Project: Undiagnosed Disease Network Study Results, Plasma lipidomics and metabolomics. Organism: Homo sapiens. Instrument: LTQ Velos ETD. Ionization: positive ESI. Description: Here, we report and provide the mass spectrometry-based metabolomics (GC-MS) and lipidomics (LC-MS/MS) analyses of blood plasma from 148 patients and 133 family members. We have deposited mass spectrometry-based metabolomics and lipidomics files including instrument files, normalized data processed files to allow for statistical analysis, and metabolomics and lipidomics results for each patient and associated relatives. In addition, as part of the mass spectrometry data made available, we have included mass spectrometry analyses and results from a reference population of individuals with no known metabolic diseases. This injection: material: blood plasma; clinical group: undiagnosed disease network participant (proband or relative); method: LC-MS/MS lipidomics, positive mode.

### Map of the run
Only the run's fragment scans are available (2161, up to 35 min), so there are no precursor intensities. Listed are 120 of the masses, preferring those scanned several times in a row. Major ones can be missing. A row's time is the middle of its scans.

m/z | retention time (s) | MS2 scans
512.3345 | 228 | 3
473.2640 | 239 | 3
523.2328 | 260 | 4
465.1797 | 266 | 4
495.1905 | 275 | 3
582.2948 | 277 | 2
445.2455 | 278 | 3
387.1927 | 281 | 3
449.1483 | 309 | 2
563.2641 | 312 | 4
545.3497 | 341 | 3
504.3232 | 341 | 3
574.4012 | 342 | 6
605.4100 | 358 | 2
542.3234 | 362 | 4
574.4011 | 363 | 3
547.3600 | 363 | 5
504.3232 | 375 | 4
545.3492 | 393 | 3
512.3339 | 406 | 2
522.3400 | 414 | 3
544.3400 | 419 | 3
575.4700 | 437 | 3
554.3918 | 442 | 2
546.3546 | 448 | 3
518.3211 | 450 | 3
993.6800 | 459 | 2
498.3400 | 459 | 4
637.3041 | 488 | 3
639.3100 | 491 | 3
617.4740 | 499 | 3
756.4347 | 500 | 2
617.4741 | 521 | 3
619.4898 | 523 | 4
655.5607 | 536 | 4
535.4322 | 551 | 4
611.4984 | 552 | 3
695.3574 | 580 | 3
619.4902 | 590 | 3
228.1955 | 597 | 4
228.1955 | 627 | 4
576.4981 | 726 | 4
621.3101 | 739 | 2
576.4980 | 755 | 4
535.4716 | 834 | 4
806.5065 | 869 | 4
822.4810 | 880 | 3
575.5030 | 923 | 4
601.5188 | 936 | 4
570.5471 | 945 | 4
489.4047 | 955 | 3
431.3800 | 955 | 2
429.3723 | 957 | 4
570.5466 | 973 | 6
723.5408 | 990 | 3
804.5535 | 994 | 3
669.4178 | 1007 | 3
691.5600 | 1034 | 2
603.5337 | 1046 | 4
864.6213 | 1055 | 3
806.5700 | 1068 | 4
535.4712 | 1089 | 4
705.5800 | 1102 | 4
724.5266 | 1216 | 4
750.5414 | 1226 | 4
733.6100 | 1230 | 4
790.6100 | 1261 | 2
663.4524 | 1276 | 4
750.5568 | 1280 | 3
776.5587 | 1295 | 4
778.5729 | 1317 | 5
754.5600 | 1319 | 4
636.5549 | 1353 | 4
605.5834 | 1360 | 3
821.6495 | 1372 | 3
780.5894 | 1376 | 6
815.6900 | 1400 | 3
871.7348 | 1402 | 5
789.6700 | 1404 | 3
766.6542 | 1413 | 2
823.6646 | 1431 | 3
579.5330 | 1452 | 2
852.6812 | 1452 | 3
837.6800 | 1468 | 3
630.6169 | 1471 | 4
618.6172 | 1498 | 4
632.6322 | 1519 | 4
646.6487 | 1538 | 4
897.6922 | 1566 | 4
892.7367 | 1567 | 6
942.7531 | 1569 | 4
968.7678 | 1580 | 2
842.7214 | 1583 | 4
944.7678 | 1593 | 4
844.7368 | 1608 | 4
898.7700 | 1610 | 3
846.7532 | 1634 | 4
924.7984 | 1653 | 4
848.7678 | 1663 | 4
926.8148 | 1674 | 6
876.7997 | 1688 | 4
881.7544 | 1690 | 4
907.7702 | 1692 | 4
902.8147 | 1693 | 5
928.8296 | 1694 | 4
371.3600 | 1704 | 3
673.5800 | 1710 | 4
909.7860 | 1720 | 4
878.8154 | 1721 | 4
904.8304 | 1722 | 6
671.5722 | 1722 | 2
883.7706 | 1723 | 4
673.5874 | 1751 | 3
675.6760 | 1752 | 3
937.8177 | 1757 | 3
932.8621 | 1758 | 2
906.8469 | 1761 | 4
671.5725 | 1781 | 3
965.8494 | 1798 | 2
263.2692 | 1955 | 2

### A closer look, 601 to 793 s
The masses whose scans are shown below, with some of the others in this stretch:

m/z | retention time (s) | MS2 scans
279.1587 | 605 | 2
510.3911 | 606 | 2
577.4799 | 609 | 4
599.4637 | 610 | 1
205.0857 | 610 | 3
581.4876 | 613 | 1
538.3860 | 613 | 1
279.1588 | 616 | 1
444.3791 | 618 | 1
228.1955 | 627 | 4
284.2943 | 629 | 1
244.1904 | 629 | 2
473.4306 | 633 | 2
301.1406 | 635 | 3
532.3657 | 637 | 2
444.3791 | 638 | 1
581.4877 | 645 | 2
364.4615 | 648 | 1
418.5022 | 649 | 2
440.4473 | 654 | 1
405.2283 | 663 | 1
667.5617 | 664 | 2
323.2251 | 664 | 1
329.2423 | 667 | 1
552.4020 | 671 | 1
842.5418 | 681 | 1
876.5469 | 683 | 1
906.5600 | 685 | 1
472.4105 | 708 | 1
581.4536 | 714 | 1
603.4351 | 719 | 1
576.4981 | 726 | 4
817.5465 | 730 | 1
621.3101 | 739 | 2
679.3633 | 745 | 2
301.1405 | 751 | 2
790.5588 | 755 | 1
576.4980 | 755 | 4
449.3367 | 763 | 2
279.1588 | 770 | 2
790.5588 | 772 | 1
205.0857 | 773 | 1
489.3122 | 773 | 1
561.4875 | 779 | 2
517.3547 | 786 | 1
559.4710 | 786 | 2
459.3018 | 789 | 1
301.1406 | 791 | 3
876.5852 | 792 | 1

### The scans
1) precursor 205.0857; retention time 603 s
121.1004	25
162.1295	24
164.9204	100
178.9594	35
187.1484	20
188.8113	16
Reads as inorganic or metal-containing ion. This scan alone may not settle the call. Confidence 0.78.

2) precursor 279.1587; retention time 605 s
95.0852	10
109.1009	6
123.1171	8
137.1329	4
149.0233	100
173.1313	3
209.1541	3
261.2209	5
[M+H]+ of C16H22O4; a weak lead is Dibutyl phthalate, CCCCOC(=O)c1ccccc1C(=O)OCCCC or something close to it. Confidence 0.50. Likely class: Benzene and substituted derivatives.
Assigned peaks: 95.0852 C7H11+ | 109.1009 C8H13+ | 123.1171 C9H15+ | 149.0233 C8H5O3+

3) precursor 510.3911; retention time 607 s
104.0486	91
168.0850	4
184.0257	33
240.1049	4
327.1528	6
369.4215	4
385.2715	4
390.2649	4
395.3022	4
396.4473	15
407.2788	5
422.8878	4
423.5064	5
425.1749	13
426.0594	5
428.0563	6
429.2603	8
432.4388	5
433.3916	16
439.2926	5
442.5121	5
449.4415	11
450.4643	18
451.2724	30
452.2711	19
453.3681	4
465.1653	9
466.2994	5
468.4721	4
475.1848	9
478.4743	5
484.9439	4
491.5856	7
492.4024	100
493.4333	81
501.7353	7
Best ion formula, uncertain: C26H57NO6P+. Much of the strong signal is not assigned to this ion.

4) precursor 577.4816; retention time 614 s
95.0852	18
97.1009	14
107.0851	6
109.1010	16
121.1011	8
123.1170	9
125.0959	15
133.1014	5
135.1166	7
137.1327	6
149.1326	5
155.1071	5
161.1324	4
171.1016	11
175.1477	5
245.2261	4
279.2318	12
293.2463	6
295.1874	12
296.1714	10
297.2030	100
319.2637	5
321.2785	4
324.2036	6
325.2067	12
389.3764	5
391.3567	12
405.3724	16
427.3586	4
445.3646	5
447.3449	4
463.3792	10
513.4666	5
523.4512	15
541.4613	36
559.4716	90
C36H65O5+; most likely C36H64O5 as [M+H]+. No structure assigned. Confidence 0.74.
Assigned peaks: 95.0852 C7H11+ | 97.1009 C7H13+ | 107.0851 C8H11+ | 109.1010 C8H13+ | 121.1011 C9H13+ | 123.1170 C9H15+ | 125.0959 C8H13O+ | 133.1014 C10H13+ | 135.1166 C10H15+ | 137.1327 C10H17+ | 149.1326 C11H17+ | 155.1071 C9H15O2+ | 161.1324 C12H17+ | 171.1016 C9H15O3+ | 175.1477 C13H19+ | 279.2318 C18H31O2+ | 293.2463 C19H33O2+ | 319.2637 C21H35O2+ | 321.2785 C21H37O2+ | 389.3764 C27H49O+ | 391.3567 C26H47O2+ | 405.3724 C27H49O2+ | 447.3449 C28H47O4+ | 463.3792 C29H51O4+ | 513.4666 C35H61O2+ (CH2O2 + H2O lost) | 523.4512 C36H59O2+ (3 H2O lost) | 541.4613 C36H61O3+ (2 H2O lost) | 559.4716 C36H63O4+ (H2O lost)

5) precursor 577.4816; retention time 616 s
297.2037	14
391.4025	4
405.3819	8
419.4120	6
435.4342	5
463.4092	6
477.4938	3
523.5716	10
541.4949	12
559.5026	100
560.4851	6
Best ion formula, uncertain: C36H65O5+. This scan alone may not settle the call. Much of the strong signal is not assigned to this ion.

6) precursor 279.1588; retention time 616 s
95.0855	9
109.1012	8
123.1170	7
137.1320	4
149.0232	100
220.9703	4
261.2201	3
[M+H]+ of C16H22O4; a weak lead is Dibutyl phthalate, CCCCOC(=O)c1ccccc1C(=O)OCCCC or something close to it. Confidence 0.51. Likely class: Benzene and substituted derivatives.
Assigned peaks: 95.0855 C7H11+ | 109.1012 C8H13+ | 123.1170 C9H15+ | 137.1320 C10H17+ | 149.0232 C8H5O3+

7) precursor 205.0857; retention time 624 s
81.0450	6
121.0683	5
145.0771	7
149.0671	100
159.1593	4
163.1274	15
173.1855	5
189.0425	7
Best ion formula, uncertain: C12H13O3+. This scan alone may not settle the call. Much of the strong signal is not assigned to this ion.

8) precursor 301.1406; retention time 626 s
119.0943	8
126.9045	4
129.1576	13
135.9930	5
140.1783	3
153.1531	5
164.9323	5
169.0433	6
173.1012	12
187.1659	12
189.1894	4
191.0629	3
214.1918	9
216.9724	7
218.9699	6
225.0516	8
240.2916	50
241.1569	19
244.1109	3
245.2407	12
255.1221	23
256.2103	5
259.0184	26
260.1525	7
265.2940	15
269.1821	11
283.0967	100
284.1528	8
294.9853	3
Best ion formula, uncertain: C16H22NaO4+. Much of the strong signal is not assigned to this ion.

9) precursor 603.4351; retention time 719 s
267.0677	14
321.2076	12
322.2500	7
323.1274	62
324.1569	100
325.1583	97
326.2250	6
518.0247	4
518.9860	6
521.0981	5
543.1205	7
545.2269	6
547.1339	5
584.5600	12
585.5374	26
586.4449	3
Formula candidates: C35H59N2O6+ 0.37.

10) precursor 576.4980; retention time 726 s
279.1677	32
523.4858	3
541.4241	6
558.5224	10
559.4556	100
Best ion formula, uncertain: C36H66NO4+. This scan alone may not settle the call.

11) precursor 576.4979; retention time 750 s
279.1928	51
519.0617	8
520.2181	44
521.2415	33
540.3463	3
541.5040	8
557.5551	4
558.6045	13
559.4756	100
Ion formula C36H66NO4+; adduct and structure open. This scan alone may not settle the call.

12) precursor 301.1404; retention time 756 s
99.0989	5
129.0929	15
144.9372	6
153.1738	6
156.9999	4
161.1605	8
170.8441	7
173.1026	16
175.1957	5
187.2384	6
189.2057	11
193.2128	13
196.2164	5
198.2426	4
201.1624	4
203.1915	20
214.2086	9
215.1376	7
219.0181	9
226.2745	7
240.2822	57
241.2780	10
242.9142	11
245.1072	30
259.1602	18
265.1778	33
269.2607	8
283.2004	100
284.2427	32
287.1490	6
Best ion formula, uncertain: C16H22NaO4+. This scan alone may not settle the call. Much of the strong signal is not assigned to this ion.

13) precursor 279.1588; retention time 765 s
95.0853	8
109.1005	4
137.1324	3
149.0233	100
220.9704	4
C16H23O4+; most likely C16H22O4 as [M+H]+. No structure assigned. Confidence 0.93.
Assigned peaks: 95.0853 C7H11+ | 109.1005 C8H13+ | 149.0233 C8H5O3+

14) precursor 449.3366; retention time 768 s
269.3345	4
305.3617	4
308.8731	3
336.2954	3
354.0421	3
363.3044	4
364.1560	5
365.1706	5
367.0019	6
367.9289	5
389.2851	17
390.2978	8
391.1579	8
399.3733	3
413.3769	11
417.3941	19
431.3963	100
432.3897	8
Best ion formula, uncertain: C26H45N2O4+. This scan alone may not settle the call. Much of the strong signal is not assigned to this ion.

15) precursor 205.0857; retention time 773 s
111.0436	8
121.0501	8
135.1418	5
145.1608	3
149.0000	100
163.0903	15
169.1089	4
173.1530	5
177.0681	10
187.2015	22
Best ion formula, uncertain: C12H13O3+. This scan alone may not settle the call. Much of the strong signal is not assigned to this ion.

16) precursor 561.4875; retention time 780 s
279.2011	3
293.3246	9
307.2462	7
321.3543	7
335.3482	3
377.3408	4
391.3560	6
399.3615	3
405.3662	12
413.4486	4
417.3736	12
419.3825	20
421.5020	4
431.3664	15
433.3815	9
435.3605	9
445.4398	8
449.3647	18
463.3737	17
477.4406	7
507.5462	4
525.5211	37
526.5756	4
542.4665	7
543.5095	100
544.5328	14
Ion formula C36H65O4+; adduct and structure open. This scan alone may not settle the call. Much of the strong signal is not assigned to this ion.

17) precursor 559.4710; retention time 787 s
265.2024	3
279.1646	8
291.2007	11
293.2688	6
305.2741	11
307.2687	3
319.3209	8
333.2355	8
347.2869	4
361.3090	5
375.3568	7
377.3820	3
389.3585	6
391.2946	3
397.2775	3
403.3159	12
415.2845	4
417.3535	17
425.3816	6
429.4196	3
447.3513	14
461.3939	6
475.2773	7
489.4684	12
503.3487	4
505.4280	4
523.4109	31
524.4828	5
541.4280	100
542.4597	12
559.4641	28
Ion formula C36H63O4+; adduct and structure open. This scan alone may not settle the call. Much of the strong signal is not assigned to this ion.

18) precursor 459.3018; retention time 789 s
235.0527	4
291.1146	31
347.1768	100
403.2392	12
Best ion formula, uncertain: C28H44O3P+. Confidence 0.78.
Possible structures for C28H43O3P [M+H]+ (probability): bis(2,4-ditert-butylphenyl) hydrogen phosphite, CC(C)(C)c1ccc(OP(O)Oc2ccc(C(C)(C)C)cc2C(C)(C)C)c(C(C)(C)C)c1 (45%) | not listed (55%)
Assigned peaks: 291.1146 C16H20O3P+ | 347.1768 C20H28O3P+ | 403.2392 C24H36O3P+ (C4H8 lost)

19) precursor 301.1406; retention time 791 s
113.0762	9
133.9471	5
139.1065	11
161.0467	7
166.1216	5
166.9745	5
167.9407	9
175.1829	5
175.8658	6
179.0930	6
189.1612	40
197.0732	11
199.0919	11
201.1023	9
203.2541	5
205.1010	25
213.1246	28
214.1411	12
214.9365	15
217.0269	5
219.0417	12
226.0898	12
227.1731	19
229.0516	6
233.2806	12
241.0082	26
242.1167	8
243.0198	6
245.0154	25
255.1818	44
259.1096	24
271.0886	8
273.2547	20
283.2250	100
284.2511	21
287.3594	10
Best ion formula, uncertain: C16H22NaO4+. Much of the strong signal is not assigned to this ion.

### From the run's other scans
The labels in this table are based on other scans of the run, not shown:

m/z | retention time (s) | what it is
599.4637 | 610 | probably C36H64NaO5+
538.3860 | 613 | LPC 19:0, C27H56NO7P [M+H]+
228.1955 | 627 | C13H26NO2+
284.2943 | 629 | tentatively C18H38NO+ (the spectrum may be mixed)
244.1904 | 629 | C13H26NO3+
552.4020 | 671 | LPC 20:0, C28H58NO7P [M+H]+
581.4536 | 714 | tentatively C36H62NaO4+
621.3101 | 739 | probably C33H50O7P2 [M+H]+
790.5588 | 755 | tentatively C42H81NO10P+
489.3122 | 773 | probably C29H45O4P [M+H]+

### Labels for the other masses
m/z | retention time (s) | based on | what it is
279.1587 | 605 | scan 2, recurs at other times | tentatively Dibutyl phthalate or an isomer, C16H22O4 [M+H]+, usually a lab contaminant (perhaps background, or a peak's tail)
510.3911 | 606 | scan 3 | tentatively C26H57NO6P+ (the spectrum may be mixed)
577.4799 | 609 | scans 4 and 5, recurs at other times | probably C36H64O5 [M+H]+ (perhaps background, or a peak's tail)
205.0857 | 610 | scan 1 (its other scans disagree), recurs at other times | probably an inorganic or metal-containing ion (perhaps background, or a peak's tail)
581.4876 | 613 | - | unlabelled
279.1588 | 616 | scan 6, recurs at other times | tentatively Dibutyl phthalate or an isomer, C16H22O4 [M+H]+, usually a lab contaminant (perhaps background, or a peak's tail)
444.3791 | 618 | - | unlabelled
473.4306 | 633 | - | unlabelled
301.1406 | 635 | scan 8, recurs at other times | tentatively C16H22NaO4+ (the spectrum may be mixed) (perhaps background, or a peak's tail)
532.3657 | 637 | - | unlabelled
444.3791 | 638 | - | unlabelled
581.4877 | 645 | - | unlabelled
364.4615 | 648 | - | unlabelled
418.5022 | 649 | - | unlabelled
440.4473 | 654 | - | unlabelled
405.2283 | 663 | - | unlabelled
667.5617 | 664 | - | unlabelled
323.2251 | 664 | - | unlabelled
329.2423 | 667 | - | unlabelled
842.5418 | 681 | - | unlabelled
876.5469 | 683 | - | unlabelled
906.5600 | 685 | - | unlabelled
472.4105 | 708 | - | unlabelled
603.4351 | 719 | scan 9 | unlabelled
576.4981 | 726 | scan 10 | tentatively C36H66NO4+
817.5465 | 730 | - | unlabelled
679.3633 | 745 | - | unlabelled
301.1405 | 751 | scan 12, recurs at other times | tentatively C16H22NaO4+ (the spectrum may be mixed) (perhaps background, or a peak's tail)
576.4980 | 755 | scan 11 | probably C36H66NO4+
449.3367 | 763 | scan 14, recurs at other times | tentatively C26H45N2O4+ (the spectrum may be mixed) (perhaps background, or a peak's tail)
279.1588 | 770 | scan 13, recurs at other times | probably C16H22O4 [M+H]+ (perhaps background, or a peak's tail)
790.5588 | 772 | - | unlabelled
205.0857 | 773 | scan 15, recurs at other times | tentatively C12H13O3+ (the spectrum may be mixed) (perhaps background, or a peak's tail)
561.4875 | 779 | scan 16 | probably C36H65O4+ (the spectrum may be mixed)
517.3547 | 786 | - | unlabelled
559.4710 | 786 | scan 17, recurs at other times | probably C36H63O4+ (the spectrum may be mixed) (perhaps background, or a peak's tail)
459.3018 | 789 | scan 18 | tentatively C28H44O3P+
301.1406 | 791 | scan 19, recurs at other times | tentatively C16H22NaO4+ (the spectrum may be mixed) (perhaps background, or a peak's tail)
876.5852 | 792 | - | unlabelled